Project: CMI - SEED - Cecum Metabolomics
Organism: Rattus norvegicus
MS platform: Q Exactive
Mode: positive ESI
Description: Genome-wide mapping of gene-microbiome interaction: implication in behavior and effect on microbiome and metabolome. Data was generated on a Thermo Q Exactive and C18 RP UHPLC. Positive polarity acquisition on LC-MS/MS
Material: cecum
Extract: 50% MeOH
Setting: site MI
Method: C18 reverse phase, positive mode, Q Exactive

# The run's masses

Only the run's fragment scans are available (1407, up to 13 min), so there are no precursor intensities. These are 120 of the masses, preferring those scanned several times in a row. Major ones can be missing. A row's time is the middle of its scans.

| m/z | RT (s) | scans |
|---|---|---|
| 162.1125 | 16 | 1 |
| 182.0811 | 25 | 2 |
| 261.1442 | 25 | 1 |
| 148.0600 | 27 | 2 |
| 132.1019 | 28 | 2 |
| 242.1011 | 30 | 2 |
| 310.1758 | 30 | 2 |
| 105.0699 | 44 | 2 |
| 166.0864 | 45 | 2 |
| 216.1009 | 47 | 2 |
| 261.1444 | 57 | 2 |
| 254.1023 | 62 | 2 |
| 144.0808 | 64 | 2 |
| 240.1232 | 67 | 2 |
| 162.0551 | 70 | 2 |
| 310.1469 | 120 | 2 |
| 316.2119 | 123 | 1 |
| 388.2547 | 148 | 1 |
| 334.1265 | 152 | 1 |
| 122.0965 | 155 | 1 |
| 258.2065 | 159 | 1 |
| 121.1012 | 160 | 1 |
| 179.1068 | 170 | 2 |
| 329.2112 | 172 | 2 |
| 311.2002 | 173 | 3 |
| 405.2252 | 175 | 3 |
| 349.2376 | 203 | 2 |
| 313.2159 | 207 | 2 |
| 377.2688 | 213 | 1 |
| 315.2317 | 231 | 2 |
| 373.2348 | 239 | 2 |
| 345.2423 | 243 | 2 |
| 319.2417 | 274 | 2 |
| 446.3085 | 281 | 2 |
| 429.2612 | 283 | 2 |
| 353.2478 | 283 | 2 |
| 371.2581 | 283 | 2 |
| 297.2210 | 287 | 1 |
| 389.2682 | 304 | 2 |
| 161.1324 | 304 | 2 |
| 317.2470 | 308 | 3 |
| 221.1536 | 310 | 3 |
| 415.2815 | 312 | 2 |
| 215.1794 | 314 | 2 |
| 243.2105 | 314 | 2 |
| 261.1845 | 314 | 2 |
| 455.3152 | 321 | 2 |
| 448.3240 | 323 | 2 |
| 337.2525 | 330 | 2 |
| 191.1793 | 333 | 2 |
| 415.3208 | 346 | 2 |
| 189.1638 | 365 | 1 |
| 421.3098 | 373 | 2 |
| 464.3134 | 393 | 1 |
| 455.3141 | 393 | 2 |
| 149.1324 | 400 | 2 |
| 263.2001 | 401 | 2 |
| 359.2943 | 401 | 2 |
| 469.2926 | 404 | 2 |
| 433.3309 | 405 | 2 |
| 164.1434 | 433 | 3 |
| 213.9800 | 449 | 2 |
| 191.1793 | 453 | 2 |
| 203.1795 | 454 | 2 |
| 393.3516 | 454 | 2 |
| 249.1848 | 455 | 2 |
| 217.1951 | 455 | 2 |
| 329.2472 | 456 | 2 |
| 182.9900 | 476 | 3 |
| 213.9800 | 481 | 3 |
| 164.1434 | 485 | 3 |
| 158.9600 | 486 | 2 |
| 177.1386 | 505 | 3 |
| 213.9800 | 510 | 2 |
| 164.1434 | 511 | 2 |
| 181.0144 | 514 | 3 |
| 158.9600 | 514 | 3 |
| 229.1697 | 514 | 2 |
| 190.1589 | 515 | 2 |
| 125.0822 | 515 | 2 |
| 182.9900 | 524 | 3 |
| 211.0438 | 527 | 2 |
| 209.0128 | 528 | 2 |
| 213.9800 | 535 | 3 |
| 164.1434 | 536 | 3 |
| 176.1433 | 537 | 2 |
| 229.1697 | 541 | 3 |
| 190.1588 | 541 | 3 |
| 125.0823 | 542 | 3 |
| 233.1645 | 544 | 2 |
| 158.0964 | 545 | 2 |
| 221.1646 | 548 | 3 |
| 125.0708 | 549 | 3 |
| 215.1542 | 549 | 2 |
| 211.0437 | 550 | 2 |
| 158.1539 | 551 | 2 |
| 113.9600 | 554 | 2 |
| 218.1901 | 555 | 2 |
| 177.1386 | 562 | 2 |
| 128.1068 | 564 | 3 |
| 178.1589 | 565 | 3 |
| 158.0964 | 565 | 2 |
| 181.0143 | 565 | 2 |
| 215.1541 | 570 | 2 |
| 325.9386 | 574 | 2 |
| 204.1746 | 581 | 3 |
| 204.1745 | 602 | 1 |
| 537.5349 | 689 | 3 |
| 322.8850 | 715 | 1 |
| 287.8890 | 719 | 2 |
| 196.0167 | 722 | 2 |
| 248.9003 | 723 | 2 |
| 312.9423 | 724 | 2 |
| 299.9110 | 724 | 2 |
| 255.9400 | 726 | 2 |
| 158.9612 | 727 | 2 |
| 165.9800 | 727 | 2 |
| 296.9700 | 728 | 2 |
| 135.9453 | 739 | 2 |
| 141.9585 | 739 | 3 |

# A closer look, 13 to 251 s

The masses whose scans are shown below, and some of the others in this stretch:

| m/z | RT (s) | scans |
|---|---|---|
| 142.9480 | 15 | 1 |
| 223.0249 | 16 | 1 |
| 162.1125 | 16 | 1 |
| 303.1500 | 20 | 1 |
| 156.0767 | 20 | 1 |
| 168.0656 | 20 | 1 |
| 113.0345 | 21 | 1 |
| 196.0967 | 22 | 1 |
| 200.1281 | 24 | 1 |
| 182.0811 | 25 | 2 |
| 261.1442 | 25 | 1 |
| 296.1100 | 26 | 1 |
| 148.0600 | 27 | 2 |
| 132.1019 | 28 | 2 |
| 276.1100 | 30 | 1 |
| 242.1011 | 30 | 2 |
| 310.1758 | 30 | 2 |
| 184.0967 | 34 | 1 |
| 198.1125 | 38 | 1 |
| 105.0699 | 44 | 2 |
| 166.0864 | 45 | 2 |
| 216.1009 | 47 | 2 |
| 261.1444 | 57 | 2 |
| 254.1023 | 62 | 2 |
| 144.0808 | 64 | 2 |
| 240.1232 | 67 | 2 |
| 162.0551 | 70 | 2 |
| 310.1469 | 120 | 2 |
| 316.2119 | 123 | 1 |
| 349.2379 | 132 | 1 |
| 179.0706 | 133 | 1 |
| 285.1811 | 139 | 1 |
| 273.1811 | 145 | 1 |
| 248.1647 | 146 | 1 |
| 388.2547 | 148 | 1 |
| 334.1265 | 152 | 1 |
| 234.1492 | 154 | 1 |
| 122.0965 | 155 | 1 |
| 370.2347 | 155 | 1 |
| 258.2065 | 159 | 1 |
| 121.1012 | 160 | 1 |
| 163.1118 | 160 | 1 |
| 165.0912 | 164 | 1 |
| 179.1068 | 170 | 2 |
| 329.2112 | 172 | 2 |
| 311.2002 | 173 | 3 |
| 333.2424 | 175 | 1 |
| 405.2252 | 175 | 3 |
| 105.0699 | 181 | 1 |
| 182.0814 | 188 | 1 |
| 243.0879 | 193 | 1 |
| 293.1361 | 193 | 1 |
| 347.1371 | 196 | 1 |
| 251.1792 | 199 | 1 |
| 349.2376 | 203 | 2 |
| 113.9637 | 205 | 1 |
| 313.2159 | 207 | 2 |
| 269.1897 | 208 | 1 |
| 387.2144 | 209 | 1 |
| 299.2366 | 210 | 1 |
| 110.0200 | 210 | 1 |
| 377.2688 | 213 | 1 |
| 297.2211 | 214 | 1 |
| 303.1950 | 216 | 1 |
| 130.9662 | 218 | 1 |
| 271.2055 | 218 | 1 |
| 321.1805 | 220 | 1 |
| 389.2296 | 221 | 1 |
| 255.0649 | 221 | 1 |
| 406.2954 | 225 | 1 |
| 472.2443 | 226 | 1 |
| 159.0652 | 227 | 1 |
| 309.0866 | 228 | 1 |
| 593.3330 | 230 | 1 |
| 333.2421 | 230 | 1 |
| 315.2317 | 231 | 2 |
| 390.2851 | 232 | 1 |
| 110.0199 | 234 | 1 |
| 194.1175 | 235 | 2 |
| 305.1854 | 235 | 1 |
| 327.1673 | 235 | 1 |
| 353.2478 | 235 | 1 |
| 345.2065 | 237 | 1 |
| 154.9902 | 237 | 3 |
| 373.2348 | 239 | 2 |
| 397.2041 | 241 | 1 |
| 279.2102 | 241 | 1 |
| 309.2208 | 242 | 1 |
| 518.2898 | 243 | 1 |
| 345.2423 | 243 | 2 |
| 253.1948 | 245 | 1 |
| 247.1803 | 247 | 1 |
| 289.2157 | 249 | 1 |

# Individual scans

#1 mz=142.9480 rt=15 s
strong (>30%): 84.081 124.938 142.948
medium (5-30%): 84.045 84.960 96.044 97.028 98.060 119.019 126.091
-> Neutral losses: H2O to 124.938. Formula: undetermined. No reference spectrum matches.

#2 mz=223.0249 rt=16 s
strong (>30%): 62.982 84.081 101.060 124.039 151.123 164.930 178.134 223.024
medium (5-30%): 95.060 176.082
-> Small ions: 95.060 C5H7N2+. Formula: undetermined. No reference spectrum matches.

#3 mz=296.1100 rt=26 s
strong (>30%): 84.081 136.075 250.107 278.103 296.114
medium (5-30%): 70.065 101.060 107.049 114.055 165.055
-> Likely formula C14H17NO6 ([M+H]+, ion C14H18NO6+). Confidence 0.71.
Assigned peaks:
- 296.114 C14H18NO6+ precursor
- 278.103 C14H16NO5+ loss of H2O
- 250.107 C13H16NO4+ loss of CH2O2
- 165.055 C9H9O3+
- 136.075 C8H10NO+
- 114.055 C5H8NO2+
- 107.049 C7H7O+
- 101.060 C5H9O2+
- 84.081 C5H10N+
- 70.065 C4H8N+

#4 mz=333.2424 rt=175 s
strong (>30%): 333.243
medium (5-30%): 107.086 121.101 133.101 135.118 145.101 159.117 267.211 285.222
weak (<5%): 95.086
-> Small ions: 159.117 C12H15+, 145.101 C11H13+, 133.101 C10H13+, 121.101 C9H13+, 107.086 C8H11+, 95.086 C7H11+. Formula: undetermined. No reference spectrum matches.

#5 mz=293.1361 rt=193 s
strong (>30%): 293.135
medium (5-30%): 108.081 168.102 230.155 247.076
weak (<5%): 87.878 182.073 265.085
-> Small ions: 168.102 C9H14NO2+, 108.081 C7H10N+. Formula: undetermined. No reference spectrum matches.

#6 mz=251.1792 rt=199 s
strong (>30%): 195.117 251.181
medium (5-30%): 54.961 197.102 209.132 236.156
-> Best ion formula, uncertain: C19H23+. Confidence 0.78.
Assigned peaks:
- 251.181 C19H23+ precursor
- 236.156 C18H20+•
- 209.132 C16H17+ loss of C3H6
- 195.117 C15H15+ loss of C4H8

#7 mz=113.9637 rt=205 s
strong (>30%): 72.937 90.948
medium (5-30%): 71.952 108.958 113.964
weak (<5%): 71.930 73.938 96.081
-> Likely iron adduct ion: FeC2H4NO+. Confidence 0.97.

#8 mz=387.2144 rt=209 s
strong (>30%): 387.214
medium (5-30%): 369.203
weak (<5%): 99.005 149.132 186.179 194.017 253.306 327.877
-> Likely formula C21H32O5 ([M+Na]+, ion C21H32NaO5+). Confidence 0.79.
Assigned peaks:
- 387.214 C21H32NaO5+ precursor
- 369.203 C21H30NaO4+ loss of H2O
- 149.132 C11H17+
- 99.005 C2H4NaO3+
Possible structures for C21H32O5 [M+Na]+ (probability):
- 26% Tetrahydrocortisone, CC12CCC(O)CC1CCC1C2C(=O)CC2(C)C1CCC2(O)C(=O)CO
- 74% other

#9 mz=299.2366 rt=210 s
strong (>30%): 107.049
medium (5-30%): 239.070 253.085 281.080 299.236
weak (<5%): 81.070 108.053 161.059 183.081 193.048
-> The ion is C21H31O+. A better scan would help confirm this. Confidence 0.93.
Assigned peaks:
- 299.236 C21H31O+ precursor
- 107.049 C7H7O+
Possible structures for C21H30O [M+H]+ (probability):
- 14% CC(=O)C1CCC2C3CC=C4C=CCCC4(C)C3CCC12C
- 5% CC(=O)C1CCC2C3C=CC4=CCCCC4(C)C3CCC12C
- 81% other

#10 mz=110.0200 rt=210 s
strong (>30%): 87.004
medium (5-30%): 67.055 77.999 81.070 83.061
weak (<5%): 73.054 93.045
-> Reads as inorganic or metal-containing ion. A better scan would help confirm this. Confidence 0.90.

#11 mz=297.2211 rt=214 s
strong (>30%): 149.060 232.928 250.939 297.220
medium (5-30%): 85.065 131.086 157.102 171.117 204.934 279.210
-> The ion is C21H29O+. A better scan would help confirm this.

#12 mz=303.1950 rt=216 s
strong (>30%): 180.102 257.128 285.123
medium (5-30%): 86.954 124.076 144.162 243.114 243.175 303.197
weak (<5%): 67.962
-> The ion is C19H27O3+. A better scan would help confirm this. Some main peaks are unassigned, so the spectrum may be mixed.

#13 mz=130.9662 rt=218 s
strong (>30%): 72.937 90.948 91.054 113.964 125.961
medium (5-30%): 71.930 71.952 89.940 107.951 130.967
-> Reads as inorganic or metal-containing ion. Confidence 0.80.

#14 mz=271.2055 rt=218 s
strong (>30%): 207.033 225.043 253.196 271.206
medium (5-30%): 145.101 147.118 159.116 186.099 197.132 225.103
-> Reads as siloxane background ion. Confidence 0.95.

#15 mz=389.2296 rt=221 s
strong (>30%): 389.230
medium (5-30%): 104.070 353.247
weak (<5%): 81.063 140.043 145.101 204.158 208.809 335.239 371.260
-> Best ion formula, uncertain: C21H34NaO5+. A better scan would help confirm this.

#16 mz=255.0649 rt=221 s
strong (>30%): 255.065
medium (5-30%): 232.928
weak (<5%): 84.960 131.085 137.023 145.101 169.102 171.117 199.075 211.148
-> The ion is C15H11O4+. A better scan would help confirm this.

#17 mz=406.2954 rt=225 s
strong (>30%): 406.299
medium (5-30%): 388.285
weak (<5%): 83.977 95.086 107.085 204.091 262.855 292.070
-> Neutral losses: H2O to 388.285. Ranked ion formulas (unconfirmed): C24H40NO4+ 0.95. If right, neutral C24H39NO4, [M+H]+. Under C24H40NO4+: fragment formulas: 388.285 C24H38NO3+, 107.085 C8H11+, 95.086 C7H11+. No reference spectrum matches.

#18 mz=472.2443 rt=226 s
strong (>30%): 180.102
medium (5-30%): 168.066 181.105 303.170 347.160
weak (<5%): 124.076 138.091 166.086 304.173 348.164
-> Best ion formula, uncertain: C25H34N3O6+. Another ion of the same compound would help confirm this. Confidence 0.52.
Assigned peaks:
- 347.160 C18H23N2O5+
- 303.170 C17H23N2O3+
- 180.102 C10H14NO2+
- 168.066 C8H10NO3+
- 124.076 C7H10NO+

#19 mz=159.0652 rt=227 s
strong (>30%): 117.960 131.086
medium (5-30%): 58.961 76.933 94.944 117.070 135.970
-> Reads as inorganic or metal-containing ion. Confidence 0.80.

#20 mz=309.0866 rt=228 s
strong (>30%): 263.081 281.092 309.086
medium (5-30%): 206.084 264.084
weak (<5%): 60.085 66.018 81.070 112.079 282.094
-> [M+H]+ of C17H12N2O4, probably Flazin, O=C(O)c1cc2c([nH]c3ccccc32)c(-c2ccc(CO)o2)n1. Confidence 0.75.
Assigned peaks:
- 309.086 C17H13N2O4+ precursor
- 281.092 C16H13N2O3+ loss of CO
- 263.081 C16H11N2O2+ loss of CH2O2
Possible structures for C17H12N2O4 [M+H]+ (probability):
- 75% Flazin, O=C(O)c1cc2c([nH]c3ccccc32)c(-c2ccc(CO)o2)n1
- 25% other

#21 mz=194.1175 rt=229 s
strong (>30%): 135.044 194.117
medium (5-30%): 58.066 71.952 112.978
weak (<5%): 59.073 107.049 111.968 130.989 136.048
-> Likely formula C11H16NO2 ([M]+, ion C11H16NO2+). Confidence 0.81.
Assigned peaks:
- 194.117 C11H16NO2+ precursor
- 135.044 C8H7O2+ loss of C3H9N
- 107.049 C7H7O+ loss of C4H9NO
- 58.066 C3H8N+
Possible structures for C11H16NO2 [M]+ (probability):
- 48% (4-carboxyphenyl)methyl-trimethylazanium, C[N+](C)(C)Cc1ccc(C(=O)O)cc1
- 3% (3-carboxyphenyl)methyl-trimethylazanium, C[N+](C)(C)Cc1cccc(C(=O)O)c1
- 49% other

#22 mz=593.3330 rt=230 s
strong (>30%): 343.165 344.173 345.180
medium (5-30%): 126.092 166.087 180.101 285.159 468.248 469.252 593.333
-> Likely formula C33H44N4O6 ([M+H]+, ion C33H45N4O6+). Confidence 0.84.
Assigned peaks:
- 593.333 C33H45N4O6+ precursor
- 468.248 C26H34N3O5+
- 345.180 C19H25N2O4+
- 344.173 C19H24N2O4+•
- 343.165 C19H23N2O4+
- 180.101 C10H14NO2+
- 166.087 C9H12NO2+
- 126.092 C7H12NO+
Possible structures for C33H44N4O6 [M+H]+ (probability):
- 12% CCC1=C(C)C(=O)NC1CC1=NC(=Cc2[nH]c(CC3NC(=O)C(CC)C3C)c(C)c2CCC(=O)O)C(CCC(=O)O)=C1C (in silico)
- 4% CCC=C(C)C(Cc1[nH]c(C=C2N=C(CC3NC(=O)C(C)=C3CC)C(C)=C2CCC(=O)O)c(CCC(=O)O)c1C)NC=O
- 84% other

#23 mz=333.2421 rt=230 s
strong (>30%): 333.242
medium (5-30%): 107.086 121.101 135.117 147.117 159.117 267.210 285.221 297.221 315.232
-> [M+H]+ of C21H32O3; a weak lead is Alfaxalone, CC(=O)C1CCC2C3CCC4CC(O)CCC4(C)C3C(=O)CC12C or something close to it. Confidence 0.63.
Assigned peaks:
- 333.242 C21H33O3+ precursor
- 315.232 C21H31O2+ loss of H2O
- 297.221 C21H29O+ loss of 2 H2O
- 285.221 C20H29O+ loss of CH4O2
- 267.210 C20H27+
- 159.117 C12H15+
- 147.117 C11H15+
- 135.117 C10H15+
- 121.101 C9H13+
- 107.086 C8H11+
Possible structures for C21H32O3 [M+H]+ (probability):
- 47% Alfaxalone, CC(=O)C1CCC2C3CCC4CC(O)CCC4(C)C3C(=O)CC12C
- 6% CC(=O)C1CCC2C3CCC4CC(O)CCC4(C)C3C3OC3C12C
- 47% other

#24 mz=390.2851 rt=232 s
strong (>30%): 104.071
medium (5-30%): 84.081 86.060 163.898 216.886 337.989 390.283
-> Best ion formula, uncertain: C20H40NO6+. A better scan would help confirm this. Confidence 0.82.
Assigned peaks:
- 390.283 C20H40NO6+ precursor
- 104.071 C4H10NO2+
- 86.060 C4H8NO+
- 84.081 C5H10N+

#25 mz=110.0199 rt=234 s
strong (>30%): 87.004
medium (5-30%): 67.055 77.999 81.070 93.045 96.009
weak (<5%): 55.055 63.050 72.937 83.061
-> Formula: undetermined. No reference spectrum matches.

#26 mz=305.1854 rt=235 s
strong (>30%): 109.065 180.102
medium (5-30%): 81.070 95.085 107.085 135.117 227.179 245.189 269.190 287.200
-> Best ion formula, uncertain: C17H25N2O3+. A better scan would help confirm this. Confidence 0.75.
Assigned peaks:
- 180.102 C10H14NO2+
- 135.117 C10H15+
- 109.065 C7H9O+
- 107.085 C8H11+
- 95.085 C7H11+
- 81.070 C6H9+

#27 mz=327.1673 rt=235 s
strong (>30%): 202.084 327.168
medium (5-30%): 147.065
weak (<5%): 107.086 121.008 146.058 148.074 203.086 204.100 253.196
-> Best ion formula, uncertain: C17H24N2NaO3+. Confidence 0.69.
Assigned peaks:
- 327.168 C17H24N2NaO3+ precursor
- 202.084 C10H13NNaO2+

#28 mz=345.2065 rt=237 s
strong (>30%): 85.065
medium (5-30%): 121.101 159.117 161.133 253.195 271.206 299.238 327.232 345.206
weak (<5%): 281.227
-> Best ion formula, uncertain: C21H29O4+. Confidence 0.64.
Assigned peaks:
- 345.206 C21H29O4+ precursor
- 271.206 C19H27O+ loss of C2H2O3
- 253.195 C19H25+ loss of C2H4O4
- 161.133 C12H17+
- 159.117 C12H15+
- 121.101 C9H13+
- 85.065 C5H9O+
Possible structures for C21H28O4 [M+H]+ (probability):
- 11% CC(=O)C1CCC2C3C(O)CC4=CC(=O)CCC4(C)C3C(=O)CC12C
- 7% CC(=O)C1CCC2C3CCC45OC4C(=O)CCC5(C)C3C(=O)CC12C
- 6% CC(=O)C1CCC2C3CCC4=CC(=O)CC(O)C4(C)C3C(=O)CC12C
- 76% other

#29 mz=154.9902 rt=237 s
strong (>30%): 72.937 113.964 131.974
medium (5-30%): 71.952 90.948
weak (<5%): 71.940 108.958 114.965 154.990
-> Reads as inorganic or metal-containing ion. Confidence 0.80.

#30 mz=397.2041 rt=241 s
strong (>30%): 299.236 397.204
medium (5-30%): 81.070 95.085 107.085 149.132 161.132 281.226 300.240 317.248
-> Likely formula C21H32O5S ([M+H]+, ion C21H33O5S+). Confidence 0.85. Likely class: Steroids and steroid derivatives.
Assigned peaks:
- 397.204 C21H33O5S+ precursor
- 317.248 C21H33O2+ loss of SO3
- 299.236 C21H31O+ loss of H2O4S
- 161.132 C12H17+
- 149.132 C11H17+
- 107.085 C8H11+
- 95.085 C7H11+
- 81.070 C6H9+
Possible structures for C21H32O5S [M+H]+ (probability):
- 9% CC(=O)C1=CCC2C3CCC4CC(OS(=O)(=O)O)CCC4(C)C3CCC12C (in silico)
- 3% CC(=O)C1CCC2C3CC=C4CCCC(OS(=O)(=O)O)C4(C)C3CCC12C
- 88% other

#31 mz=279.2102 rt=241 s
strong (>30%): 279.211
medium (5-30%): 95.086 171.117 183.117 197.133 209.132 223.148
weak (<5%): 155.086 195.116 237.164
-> Best ion formula, uncertain: C21H27+. Confidence 0.65.
Assigned peaks:
- 279.211 C21H27+ precursor
- 237.164 C18H21+ loss of C3H6
- 223.148 C17H19+ loss of C4H8
- 209.132 C16H17+ loss of C5H10
- 197.133 C15H17+ loss of C6H10
- 195.116 C15H15+ loss of C6H12
- 183.117 C14H15+ loss of C7H12
- 171.117 C13H15+
- 155.086 C12H11+
- 95.086 C7H11+

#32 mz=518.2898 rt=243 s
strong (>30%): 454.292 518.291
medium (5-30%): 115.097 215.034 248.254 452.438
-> Best ion formula, uncertain: C27H45NNaO5S+. A better scan would help confirm this. Confidence 0.78.
Assigned peaks:
- 518.291 C27H45NNaO5S+ precursor
- 454.292 C26H41NNaO4+ loss of CH4OS
- 215.034 C12H7O4+

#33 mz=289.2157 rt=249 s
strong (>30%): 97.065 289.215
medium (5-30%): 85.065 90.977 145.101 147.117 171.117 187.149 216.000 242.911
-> Likely formula C19H28O2 ([M+H]+, ion C19H29O2+). Confidence 0.82.
Assigned peaks:
- 289.215 C19H29O2+ precursor
- 171.117 C13H15+
- 147.117 C11H15+
- 145.101 C11H13+
- 97.065 C6H9O+
- 85.065 C5H9O+
Possible structures for C19H28O2 [M+H]+ (probability):
- 32% Benorterone, CC12CCC(=O)C=C1CC1C2CCC2(C)C1CCC2(C)O
- 11% Testosterone, CC12CCC(=O)C=C1CCC1C2CCC2(C)C(O)CCC12
- 5% 17beta-hydroxy-2alpha-methylestr-4-en-3-one, CC1CC2C(=CC1=O)CCC1C2CCC2(C)C(O)CCC12
- 4% CC12CCC(=O)C=C1CCC1C3CCC(O)C3CCCC12
- 48% other

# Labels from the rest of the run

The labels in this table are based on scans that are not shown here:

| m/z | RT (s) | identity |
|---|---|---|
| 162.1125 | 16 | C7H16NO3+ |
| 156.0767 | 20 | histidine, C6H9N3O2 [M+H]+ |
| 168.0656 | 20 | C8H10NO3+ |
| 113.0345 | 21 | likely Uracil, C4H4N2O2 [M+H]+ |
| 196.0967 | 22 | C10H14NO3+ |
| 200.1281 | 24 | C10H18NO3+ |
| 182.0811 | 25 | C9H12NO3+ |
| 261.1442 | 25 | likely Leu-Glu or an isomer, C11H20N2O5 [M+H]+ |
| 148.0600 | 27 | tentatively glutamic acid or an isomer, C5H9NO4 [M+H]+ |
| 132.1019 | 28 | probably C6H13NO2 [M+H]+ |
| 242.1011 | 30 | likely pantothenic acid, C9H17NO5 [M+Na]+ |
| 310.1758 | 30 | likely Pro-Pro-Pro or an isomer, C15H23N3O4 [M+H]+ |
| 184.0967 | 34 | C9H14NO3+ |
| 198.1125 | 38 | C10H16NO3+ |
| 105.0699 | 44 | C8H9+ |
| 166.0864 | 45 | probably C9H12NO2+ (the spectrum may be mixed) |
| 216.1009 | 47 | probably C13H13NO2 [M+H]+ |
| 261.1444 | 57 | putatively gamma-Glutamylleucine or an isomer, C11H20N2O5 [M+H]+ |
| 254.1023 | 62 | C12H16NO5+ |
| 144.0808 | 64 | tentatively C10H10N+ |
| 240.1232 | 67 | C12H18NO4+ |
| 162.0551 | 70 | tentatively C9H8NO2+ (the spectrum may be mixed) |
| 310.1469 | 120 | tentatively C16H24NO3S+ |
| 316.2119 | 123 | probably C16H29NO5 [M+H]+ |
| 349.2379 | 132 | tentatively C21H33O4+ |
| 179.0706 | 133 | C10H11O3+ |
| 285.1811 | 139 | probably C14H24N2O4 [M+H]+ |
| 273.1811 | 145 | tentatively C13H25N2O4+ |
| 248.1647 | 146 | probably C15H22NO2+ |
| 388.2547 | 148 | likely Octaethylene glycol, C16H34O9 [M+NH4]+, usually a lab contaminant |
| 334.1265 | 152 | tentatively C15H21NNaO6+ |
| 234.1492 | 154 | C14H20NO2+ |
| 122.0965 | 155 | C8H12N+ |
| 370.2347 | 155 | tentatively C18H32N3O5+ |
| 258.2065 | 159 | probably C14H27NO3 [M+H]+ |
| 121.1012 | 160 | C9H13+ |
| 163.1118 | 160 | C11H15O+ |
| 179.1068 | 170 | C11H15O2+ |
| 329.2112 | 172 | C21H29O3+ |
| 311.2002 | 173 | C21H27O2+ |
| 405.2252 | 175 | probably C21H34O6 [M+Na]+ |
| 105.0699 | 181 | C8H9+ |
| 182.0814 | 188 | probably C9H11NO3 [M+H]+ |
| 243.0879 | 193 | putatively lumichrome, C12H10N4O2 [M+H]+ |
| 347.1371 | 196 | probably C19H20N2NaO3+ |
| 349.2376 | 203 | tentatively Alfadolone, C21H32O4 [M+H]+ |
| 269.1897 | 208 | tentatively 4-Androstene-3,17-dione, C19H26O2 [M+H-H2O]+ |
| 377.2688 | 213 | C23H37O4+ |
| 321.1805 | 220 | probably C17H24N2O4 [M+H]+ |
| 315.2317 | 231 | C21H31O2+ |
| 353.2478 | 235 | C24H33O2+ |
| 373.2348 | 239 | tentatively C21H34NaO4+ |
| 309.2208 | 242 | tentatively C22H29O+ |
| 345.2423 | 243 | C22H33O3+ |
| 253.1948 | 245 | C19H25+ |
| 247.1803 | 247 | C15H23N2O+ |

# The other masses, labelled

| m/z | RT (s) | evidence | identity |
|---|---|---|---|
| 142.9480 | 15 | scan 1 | unlabelled |
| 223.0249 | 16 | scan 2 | unlabelled |
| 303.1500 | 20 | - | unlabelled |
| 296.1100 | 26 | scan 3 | probably C14H17NO6 [M+H]+ |
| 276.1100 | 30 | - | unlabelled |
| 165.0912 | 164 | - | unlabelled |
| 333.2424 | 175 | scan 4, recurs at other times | unlabelled (perhaps background, or a peak's tail) |
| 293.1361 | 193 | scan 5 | unlabelled |
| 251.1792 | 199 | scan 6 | tentatively C19H23+ |
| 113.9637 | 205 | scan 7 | probably an iron adduct ion |
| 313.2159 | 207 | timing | probably [M+H-2H2O]+ of the molecule that gives 349.2376 (tentatively Alfadolone) |
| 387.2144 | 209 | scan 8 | probably C21H32O5 [M+Na]+ |
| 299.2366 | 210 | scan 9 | probably C21H31O+ |
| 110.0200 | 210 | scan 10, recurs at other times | probably an inorganic or metal-containing ion (perhaps background, or a peak's tail) |
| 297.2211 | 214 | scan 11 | probably C21H29O+ |
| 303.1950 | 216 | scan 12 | probably C19H27O3+ (the spectrum may be mixed) |
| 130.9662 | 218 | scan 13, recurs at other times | probably an inorganic or metal-containing ion (perhaps background, or a peak's tail) |
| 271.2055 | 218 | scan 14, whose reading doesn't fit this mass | unlabelled |
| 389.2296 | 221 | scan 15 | tentatively C21H34NaO5+ |
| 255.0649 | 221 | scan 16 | probably C15H11O4+ |
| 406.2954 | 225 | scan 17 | unlabelled |
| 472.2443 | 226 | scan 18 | tentatively C25H34N3O6+ |
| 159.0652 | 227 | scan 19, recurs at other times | probably an inorganic or metal-containing ion (perhaps background, or a peak's tail) |
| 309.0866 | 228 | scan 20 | likely Flazin, C17H12N2O4 [M+H]+ |
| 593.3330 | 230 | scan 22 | probably C33H44N4O6 [M+H]+ |
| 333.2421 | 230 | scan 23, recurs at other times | tentatively Alfaxalone or an isomer, C21H32O3 [M+H]+ (perhaps background, or a peak's tail) |
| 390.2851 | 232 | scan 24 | tentatively C20H40NO6+ |
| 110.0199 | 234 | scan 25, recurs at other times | unlabelled (perhaps background, or a peak's tail) |
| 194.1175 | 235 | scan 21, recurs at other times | probably C11H16NO2 [M]+ (perhaps background, or a peak's tail) |
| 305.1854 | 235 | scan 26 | tentatively C17H25N2O3+ |
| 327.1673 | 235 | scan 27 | tentatively C17H24N2NaO3+ |
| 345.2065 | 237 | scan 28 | tentatively C21H29O4+ |
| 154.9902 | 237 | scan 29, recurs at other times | probably an inorganic or metal-containing ion (perhaps background, or a peak's tail) |
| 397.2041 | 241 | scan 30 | probably C21H32O5S [M+H]+ |
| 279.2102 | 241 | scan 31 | tentatively C21H27+ |
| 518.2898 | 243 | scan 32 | tentatively C27H45NNaO5S+ |
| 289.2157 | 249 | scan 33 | probably C19H28O2 [M+H]+ |

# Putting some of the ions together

- At 203 s, 2 masses probably come from one molecule, tentatively Alfadolone (C21H32O4): 349.2376 [M+H]+ and 313.2159 [M+H-2H2O]+.